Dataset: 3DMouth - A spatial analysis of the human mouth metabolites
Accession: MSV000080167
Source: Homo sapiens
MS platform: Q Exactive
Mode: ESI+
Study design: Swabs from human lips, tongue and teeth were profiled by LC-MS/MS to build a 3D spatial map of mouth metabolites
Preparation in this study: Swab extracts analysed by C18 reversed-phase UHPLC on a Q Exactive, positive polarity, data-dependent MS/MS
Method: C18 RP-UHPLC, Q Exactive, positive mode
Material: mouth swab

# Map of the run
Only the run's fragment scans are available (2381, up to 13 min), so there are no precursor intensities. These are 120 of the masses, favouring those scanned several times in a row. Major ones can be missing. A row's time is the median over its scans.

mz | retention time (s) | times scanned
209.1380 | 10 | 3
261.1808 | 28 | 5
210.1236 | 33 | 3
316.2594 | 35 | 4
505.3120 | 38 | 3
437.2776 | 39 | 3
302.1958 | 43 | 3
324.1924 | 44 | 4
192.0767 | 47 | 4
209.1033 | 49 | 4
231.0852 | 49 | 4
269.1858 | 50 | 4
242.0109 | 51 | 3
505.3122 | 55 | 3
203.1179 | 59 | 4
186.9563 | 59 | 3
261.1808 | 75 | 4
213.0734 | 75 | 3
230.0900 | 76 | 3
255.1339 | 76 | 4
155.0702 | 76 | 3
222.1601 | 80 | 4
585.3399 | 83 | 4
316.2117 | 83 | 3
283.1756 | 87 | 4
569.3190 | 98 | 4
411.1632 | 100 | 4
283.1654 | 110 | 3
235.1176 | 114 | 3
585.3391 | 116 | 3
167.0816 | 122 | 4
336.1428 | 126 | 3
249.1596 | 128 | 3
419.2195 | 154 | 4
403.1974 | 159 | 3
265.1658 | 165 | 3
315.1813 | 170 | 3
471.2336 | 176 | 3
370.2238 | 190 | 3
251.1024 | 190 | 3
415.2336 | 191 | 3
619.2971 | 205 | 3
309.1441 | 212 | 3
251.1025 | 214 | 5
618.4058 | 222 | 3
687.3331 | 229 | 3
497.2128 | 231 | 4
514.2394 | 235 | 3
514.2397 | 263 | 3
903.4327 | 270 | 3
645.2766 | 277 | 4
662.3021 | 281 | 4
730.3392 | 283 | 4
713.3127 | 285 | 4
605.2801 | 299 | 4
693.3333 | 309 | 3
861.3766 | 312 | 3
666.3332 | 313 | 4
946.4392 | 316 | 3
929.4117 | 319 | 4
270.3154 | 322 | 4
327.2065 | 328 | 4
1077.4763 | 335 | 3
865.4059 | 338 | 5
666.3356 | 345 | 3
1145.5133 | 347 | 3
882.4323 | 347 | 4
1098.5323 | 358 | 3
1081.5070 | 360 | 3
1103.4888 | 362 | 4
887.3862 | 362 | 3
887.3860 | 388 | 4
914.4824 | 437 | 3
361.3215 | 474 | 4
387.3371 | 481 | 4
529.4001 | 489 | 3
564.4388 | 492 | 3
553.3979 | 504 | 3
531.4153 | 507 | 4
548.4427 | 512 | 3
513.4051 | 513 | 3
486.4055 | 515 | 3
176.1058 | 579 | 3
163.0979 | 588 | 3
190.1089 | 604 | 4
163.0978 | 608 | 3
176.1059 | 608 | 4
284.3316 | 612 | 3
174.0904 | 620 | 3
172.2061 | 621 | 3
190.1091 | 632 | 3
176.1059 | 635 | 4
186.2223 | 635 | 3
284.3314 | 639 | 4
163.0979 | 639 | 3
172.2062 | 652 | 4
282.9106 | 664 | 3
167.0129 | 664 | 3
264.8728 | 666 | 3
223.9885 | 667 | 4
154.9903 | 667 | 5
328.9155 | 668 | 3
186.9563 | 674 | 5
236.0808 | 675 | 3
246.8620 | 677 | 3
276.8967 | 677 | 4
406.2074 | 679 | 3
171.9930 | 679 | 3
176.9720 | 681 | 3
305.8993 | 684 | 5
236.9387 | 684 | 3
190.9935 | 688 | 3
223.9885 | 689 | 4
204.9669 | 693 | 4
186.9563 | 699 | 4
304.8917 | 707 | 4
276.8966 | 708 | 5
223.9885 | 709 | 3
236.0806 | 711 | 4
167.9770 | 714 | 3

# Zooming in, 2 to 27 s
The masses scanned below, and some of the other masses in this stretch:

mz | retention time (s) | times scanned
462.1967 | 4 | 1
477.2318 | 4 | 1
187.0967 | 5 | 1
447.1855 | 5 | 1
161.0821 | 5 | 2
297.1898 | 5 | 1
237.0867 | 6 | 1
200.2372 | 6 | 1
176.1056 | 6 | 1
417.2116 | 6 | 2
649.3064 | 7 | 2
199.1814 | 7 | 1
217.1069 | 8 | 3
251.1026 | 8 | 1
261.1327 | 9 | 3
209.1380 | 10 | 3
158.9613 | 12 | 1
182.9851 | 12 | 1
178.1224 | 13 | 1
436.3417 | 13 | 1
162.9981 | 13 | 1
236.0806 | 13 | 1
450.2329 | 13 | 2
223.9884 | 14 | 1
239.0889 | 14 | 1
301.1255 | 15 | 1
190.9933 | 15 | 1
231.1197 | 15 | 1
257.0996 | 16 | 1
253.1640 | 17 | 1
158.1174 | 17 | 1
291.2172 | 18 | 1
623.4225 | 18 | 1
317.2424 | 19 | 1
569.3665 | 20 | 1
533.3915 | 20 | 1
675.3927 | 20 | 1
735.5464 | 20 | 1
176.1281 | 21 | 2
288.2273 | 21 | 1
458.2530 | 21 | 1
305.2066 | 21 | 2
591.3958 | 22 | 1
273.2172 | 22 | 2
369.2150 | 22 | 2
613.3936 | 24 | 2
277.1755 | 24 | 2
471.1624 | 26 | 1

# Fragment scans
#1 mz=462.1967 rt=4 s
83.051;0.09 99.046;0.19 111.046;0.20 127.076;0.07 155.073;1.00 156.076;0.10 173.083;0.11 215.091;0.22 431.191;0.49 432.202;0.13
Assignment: Low-mass fragments fit 111.046 C6H7O2+. Tentative formulas, best first: C20H32NO11+ 0.36. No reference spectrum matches.

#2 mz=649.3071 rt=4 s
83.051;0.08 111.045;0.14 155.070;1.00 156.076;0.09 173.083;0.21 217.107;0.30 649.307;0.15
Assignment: Tentative composition C30H49O15+.
Possible structures for C30H48O15 [M+H]+ (probability): O=C1CCCCC(=O)OCCOCCOC(=O)CCCCC(=O)OCCOCCOC(=O)CCCCC(=O)OCCOCCO1 (in silico) 22%; other 78%
Assigned peaks: m/z 649.307 C30H49O15+ precursor; m/z 217.107 C10H17O5+; m/z 111.045 C6H7O2+; m/z 83.051 C5H7O+

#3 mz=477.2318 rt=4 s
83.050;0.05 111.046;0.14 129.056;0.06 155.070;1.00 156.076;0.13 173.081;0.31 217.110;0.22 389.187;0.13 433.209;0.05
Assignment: Ion C22H37O11+, likely [M+H]+ of C22H36O11; structure open.
Possible structures for C22H36O11 [M+H]+ (probability): O=C1CCCCC(=O)OCCOCCOC(=O)CCCCC(=O)OCCOCCOCCO1 (in silico) 20%; other 80%
Assigned peaks: m/z 433.209 C20H33O10+ (loss of C2H4O); m/z 217.110 C10H17O5+; m/z 129.056 C6H9O3+; m/z 111.046 C6H7O2+; m/z 83.050 C5H7O+

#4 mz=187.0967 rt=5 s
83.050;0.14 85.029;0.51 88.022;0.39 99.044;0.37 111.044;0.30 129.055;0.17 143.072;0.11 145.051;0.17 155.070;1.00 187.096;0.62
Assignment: Ion C9H15O4+, likely [M+H]+ of C9H14O4; structure open.
Possible structures for C9H14O4 [M+H]+ (probability): 4-(1-methoxyethoxy)-2,5-dimethylfuran-3-one, COC(C)OC1=C(C)OC(C)C1=O 16%; other 84%
Assigned peaks: m/z 187.096 C9H15O4+ precursor; m/z 145.051 C6H9O4+ (loss of C3H6); m/z 143.072 C7H11O3+ (loss of C2H4O); m/z 129.055 C6H9O3+ (loss of C3H6O); m/z 111.044 C6H7O2+ (loss of C3H8O2); m/z 99.044 C5H7O2+ (loss of C4H8O2); m/z 85.029 C4H5O2+; m/z 83.050 C5H7O+

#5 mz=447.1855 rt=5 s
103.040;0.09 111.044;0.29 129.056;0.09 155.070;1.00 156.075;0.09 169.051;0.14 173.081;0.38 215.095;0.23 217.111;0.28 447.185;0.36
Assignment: No confident formula. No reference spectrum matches.

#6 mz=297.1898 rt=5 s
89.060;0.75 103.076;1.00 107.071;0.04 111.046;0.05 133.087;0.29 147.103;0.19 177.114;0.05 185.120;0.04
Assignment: Tentatively hexaethylene glycol monomethyl ether, COCCOCCOCCOCCOCCOCCO or a related isomer (C13H28O7, [M+H]+).
Possible structures for C13H28O7 [M+H]+ (probability): hexaethylene glycol monomethyl ether, COCCOCCOCCOCCOCCOCCO 44%; other 56%
Assigned peaks: m/z 185.120 C10H17O3+; m/z 177.114 C8H17O4+; m/z 147.103 C7H15O3+; m/z 133.087 C6H13O3+; m/z 111.046 C6H7O2+; m/z 107.071 C4H11O3+; m/z 103.076 C5H11O2+; m/z 89.060 C4H9O2+

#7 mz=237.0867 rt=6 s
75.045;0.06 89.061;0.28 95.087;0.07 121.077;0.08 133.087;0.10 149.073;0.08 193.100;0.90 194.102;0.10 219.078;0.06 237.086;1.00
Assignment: Low-mass fragments fit 95.087 C7H11+, 89.061 C4H9O2+, 75.045 C3H7O2+. Tentative formulas, best first: C9H18O5P+ 0.11. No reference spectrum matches.

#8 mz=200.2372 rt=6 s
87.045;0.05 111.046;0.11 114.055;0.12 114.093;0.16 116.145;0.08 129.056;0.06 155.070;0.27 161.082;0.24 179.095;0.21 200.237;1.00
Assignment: Tentative composition C13H30N+. This scan alone may not settle the call. Some main peaks are unassigned, so the spectrum may be mixed.

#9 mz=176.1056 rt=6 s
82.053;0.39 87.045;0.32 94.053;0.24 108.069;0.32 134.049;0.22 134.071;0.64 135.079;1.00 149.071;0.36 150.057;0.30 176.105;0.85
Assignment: Tentative composition C11H14NO+. This scan alone may not settle the call. Some main peaks are unassigned, so the spectrum may be mixed.

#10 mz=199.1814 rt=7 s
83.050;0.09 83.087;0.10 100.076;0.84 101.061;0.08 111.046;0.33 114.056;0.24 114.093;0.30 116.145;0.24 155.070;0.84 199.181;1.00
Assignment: Tentative composition C11H23N2O+. This scan alone may not settle the call.
Assigned peaks: m/z 199.181 C11H23N2O+ precursor; m/z 116.145 C7H18N+ (loss of C4H5NO); m/z 114.093 C6H12NO+ (loss of C5H11N); m/z 100.076 C5H10NO+ (loss of C6H13N); m/z 83.087 C6H11+; m/z 83.050 C5H7O+

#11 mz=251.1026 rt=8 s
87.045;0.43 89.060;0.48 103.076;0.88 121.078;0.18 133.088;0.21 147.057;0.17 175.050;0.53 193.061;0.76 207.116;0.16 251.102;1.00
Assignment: Tentative composition C12H15N2O4+. The call may need more than this one scan.
Assigned peaks: m/z 251.102 C12H15N2O4+ precursor; m/z 207.116 C11H15N2O2+ (loss of CO2); m/z 193.061 C9H9N2O3+ (loss of C3H6O); m/z 175.050 C9H7N2O2+ (loss of C3H8O2); m/z 147.057 C8H7N2O+; m/z 121.078 C7H9N2+; m/z 103.076 C5H11O2+; m/z 89.060 C4H9O2+; m/z 87.045 C4H7O2+

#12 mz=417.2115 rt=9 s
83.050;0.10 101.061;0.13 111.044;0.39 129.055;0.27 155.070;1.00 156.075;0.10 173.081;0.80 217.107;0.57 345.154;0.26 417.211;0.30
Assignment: Ion C20H33O9+, likely [M+H]+ of C20H32O9; structure open.
Possible structures for C20H32O9 [M+H]+ (probability): O=C1CCCCC(=O)OCCOCCOC(=O)CCCCC(=O)OCCCCO1 (in silico) 12%; CC1CCOC(=O)CCCCC(=O)OCCOCCOC(=O)CCCCC(=O)O1 (in silico) 3%; other 85%
Assigned peaks: m/z 417.211 C20H33O9+ precursor; m/z 345.154 C16H25O8+ (loss of C4H8O); m/z 217.107 C10H17O5+; m/z 129.055 C6H9O3+; m/z 111.044 C6H7O2+; m/z 101.061 C5H9O2+; m/z 83.050 C5H7O+

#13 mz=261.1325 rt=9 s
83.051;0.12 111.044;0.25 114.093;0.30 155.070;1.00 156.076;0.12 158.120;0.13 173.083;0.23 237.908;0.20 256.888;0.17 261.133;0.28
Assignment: Probably not a sample metabolite as such: magnesium adduct ion, MgC12H19N3O2+.

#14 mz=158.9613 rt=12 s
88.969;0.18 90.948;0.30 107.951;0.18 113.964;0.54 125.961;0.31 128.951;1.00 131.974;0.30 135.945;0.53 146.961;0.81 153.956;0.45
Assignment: Reads as salt cluster ion.

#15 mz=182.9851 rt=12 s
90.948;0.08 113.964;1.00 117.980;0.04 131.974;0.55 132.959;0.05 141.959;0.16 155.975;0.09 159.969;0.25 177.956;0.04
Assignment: Reads as inorganic or metal-containing ion.

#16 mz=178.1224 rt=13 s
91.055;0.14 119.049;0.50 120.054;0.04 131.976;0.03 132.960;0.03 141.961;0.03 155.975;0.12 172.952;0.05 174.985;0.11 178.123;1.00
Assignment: Tentative composition C11H16NO+.
Assigned peaks: m/z 178.123 C11H16NO+ precursor; m/z 119.049 C8H7O+ (loss of C3H9N); m/z 91.055 C7H7+ (loss of C4H9NO)

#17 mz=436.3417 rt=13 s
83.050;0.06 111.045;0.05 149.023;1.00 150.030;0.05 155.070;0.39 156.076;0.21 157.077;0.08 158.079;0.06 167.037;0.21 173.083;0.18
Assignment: Ion C26H46NO4+, likely [M+NH4]+ of C26H42O4; structure open. This scan alone may not settle the call.
Possible structures for C26H42O4 [M+NH4]+ (probability): Dinonyl phthalate, CCCCCCCCCOC(=O)c1ccccc1C(=O)OCCCCCCCCC 7%; dinonan-2-yl benzene-1,3-dicarboxylate, CCCCCCCC(C)OC(=O)c1cccc(C(=O)OC(C)CCCCCCC)c1 3%; other 90%
Assigned peaks: m/z 149.023 C8H5O3+; m/z 111.045 C6H7O2+; m/z 83.050 C5H7O+

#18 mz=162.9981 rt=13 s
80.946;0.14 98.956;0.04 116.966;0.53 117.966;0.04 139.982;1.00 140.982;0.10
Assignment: Reads as inorganic or metal-containing ion.

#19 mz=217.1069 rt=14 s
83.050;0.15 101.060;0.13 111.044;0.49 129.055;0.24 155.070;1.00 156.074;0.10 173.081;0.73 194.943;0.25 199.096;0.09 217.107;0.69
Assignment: Tentative composition C10H17O5+.
Assigned peaks: m/z 217.107 C10H17O5+ precursor; m/z 199.096 C10H15O4+ (loss of H2O); m/z 129.055 C6H9O3+ (loss of C4H8O2); m/z 111.044 C6H7O2+; m/z 101.060 C5H9O2+; m/z 83.050 C5H7O+

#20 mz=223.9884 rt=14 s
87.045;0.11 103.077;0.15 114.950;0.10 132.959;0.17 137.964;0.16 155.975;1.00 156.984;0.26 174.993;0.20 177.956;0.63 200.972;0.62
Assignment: Reads as inorganic or metal-containing ion.

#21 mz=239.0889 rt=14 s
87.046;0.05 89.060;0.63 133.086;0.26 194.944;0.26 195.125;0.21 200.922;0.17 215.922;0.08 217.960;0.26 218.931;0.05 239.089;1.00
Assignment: Tentative composition C10H16NaO5+. Another ion of the same compound would help confirm this.

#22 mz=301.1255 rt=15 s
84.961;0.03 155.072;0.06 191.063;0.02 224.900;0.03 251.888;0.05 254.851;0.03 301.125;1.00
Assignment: Tentative composition C12H22NaO7+. This scan alone may not settle the call.

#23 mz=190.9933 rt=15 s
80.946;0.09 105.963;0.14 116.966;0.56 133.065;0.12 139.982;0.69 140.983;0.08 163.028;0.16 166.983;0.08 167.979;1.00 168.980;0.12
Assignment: Reads as inorganic or metal-containing ion.

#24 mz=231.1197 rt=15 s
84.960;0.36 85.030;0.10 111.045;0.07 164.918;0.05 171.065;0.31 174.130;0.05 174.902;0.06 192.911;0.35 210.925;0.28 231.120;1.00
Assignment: Tentative composition C9H20NaO5+. This scan alone may not settle the call.

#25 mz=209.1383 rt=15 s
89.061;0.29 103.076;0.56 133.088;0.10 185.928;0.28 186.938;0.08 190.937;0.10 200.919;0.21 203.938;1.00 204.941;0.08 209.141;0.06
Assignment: Composition C9H21O5+; not identified further. Some main peaks are unassigned, so the spectrum may be mixed.

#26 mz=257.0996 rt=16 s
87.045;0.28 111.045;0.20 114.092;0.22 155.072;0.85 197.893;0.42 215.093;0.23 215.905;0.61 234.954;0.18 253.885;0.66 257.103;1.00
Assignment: Composition C10H18NaO6+; not identified further. Another ion of the same compound would help confirm this. Some main peaks are unassigned, so the spectrum may be mixed.

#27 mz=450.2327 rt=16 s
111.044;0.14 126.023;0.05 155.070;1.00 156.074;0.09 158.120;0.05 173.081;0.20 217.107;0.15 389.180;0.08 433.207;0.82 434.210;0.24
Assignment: Likely 1,4,7,14,17,20-hexaoxacyclohexacosane-8,13,21,26-tetrone, O=C1CCCCC(=O)OCCOCCOC(=O)CCCCC(=O)OCCOCCO1 (C20H32O10, [M+NH4]+).
Possible structures for C20H32O10 [M+NH4]+ (probability): 1,4,7,14,17,20-hexaoxacyclohexacosane-8,13,21,26-tetrone, O=C1CCCCC(=O)OCCOCCOC(=O)CCCCC(=O)OCCOCCO1 73%; other 27%
Assigned peaks: m/z 433.207 C20H33O10+ (loss of NH3); m/z 389.180 C18H29O9+ (loss of C2H7NO); m/z 217.107 C10H17O5+; m/z 158.120 C8H16NO2+; m/z 111.044 C6H7O2+

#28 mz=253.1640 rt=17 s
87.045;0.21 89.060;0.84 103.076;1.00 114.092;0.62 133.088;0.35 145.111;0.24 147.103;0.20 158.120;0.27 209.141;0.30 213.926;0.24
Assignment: Tentatively 2,5,8,11,14-Pentaoxahexadecan-16-ol, COCCOCCOCCOCCOCCO or a related isomer (C11H24O6, [M+H]+).
Possible structures for C11H24O6 [M+H]+ (probability): 2,5,8,11,14-Pentaoxahexadecan-16-ol, COCCOCCOCCOCCOCCO 37%; other 63%
Assigned peaks: m/z 209.141 C9H21O5+ (loss of C2H4O); m/z 147.103 C7H15O3+; m/z 133.088 C6H13O3+; m/z 103.076 C5H11O2+; m/z 89.060 C4H9O2+; m/z 87.045 C4H7O2+

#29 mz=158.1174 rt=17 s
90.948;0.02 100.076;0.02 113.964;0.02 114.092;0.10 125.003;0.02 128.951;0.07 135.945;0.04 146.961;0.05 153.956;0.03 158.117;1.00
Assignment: Composition C8H16NO2+; not identified further. This scan alone may not settle the call.

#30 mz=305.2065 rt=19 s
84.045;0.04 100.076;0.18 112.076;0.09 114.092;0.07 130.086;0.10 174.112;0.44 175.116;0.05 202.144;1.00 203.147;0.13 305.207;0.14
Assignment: Tentative formulas, best first: C14H29N2O5+ 0.56. Top candidate: [M+H]+ of C14H28N2O5. Assuming C14H29N2O5+: assigned product ions: 202.144 C10H20NO3+, 174.112 C8H16NO3+, 130.086 C6H12NO2+, 114.092 C6H12NO+, 112.076 C6H10NO+, 100.076 C5H10NO+, 84.045 C4H6NO+. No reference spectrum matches.

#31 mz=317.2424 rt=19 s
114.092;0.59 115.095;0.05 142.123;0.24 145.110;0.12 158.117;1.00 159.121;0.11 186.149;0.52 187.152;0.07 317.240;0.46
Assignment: Tentative formulas, best first: C16H33N2O4+ 0.53. Top candidate: [M+H]+ of C16H32N2O4. Assuming C16H33N2O4+: peaks explained: 186.149 C10H20NO2+, 158.117 C8H16NO2+, 142.123 C8H16NO+, 114.092 C6H12NO+. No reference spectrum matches.

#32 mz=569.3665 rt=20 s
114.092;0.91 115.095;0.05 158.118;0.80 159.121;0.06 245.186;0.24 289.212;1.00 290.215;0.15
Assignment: No confident formula. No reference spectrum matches.

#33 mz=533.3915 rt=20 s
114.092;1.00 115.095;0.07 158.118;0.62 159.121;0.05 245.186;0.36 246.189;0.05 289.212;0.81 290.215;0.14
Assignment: Tentative formulas, best first: C31H53N2O5+ 0.10. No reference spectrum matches.

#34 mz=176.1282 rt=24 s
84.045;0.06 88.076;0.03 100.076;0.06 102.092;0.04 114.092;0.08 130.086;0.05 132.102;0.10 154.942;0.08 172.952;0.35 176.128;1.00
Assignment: Ion C8H18NO3+, likely [M+H]+ of C8H17NO3; structure open.

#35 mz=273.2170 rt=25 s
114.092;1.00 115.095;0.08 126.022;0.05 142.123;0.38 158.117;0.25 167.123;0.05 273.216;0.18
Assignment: Tentative formulas, best first: C14H29N2O3+ 0.68. Top candidate: [M+H]+ of C14H28N2O3. Assuming C14H29N2O3+: fragments: 158.117 C8H16NO2+, 142.123 C8H16NO+, 114.092 C6H12NO+. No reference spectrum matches.

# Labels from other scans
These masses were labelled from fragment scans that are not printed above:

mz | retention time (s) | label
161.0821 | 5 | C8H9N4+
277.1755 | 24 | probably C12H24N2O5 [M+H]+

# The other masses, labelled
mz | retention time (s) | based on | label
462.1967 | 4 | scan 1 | no label
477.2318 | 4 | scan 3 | probably C22H36O11 [M+H]+
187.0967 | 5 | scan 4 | probably C9H14O4 [M+H]+
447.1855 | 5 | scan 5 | no label
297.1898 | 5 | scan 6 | tentatively hexaethylene glycol monomethyl ether or an isomer, C13H28O7 [M+H]+, usually a lab contaminant
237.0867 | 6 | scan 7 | no label
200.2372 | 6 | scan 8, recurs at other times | tentatively C13H30N+ (the spectrum may be mixed) (perhaps background, or a peak's tail)
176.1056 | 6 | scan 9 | tentatively C11H14NO+ (the spectrum may be mixed)
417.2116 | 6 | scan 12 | probably C20H32O9 [M+H]+
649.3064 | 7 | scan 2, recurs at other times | tentatively C30H49O15+ (perhaps background, or a peak's tail)
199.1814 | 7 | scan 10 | tentatively C11H23N2O+
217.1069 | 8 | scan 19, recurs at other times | tentatively C10H17O5+ (perhaps background, or a peak's tail)
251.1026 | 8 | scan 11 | tentatively C12H15N2O4+
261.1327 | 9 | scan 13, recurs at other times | probably a magnesium adduct ion (perhaps background, or a peak's tail)
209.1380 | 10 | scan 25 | probably C9H21O5+ (the spectrum may be mixed)
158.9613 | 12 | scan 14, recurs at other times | probably a salt cluster ion (perhaps background, or a peak's tail)
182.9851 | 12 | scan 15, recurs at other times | probably an inorganic or metal-containing ion (perhaps background, or a peak's tail)
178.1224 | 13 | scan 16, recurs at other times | tentatively C11H16NO+ (perhaps background, or a peak's tail)
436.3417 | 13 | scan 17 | probably C26H42O4 [M+NH4]+
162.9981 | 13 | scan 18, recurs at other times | probably an inorganic or metal-containing ion (perhaps background, or a peak's tail)
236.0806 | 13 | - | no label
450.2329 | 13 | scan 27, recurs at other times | likely 1,4,7,14,17,20-hexaoxacyclohexacosane-8,13,21,26-tetrone, C20H32O10 [M+NH4]+, usually a lab contaminant (perhaps background, or a peak's tail)
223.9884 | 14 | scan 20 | probably an inorganic or metal-containing ion
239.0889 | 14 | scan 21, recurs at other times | tentatively C10H16NaO5+ (perhaps background, or a peak's tail)
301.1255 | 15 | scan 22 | tentatively C12H22NaO7+
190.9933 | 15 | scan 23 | probably an inorganic or metal-containing ion
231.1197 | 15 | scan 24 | tentatively C9H20NaO5+
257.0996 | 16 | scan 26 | probably C10H18NaO6+ (the spectrum may be mixed)
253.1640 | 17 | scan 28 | tentatively 2,5,8,11,14-Pentaoxahexadecan-16-ol or an isomer, C11H24O6 [M+H]+, usually a lab contaminant
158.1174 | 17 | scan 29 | probably C8H16NO2+
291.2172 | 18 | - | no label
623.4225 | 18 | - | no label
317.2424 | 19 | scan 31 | no label
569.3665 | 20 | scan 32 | no label
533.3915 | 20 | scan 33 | no label
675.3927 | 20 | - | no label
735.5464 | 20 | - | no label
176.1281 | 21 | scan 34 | probably C8H17NO3 [M+H]+
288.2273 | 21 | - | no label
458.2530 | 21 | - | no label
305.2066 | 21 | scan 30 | no label
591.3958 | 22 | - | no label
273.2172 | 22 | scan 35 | no label
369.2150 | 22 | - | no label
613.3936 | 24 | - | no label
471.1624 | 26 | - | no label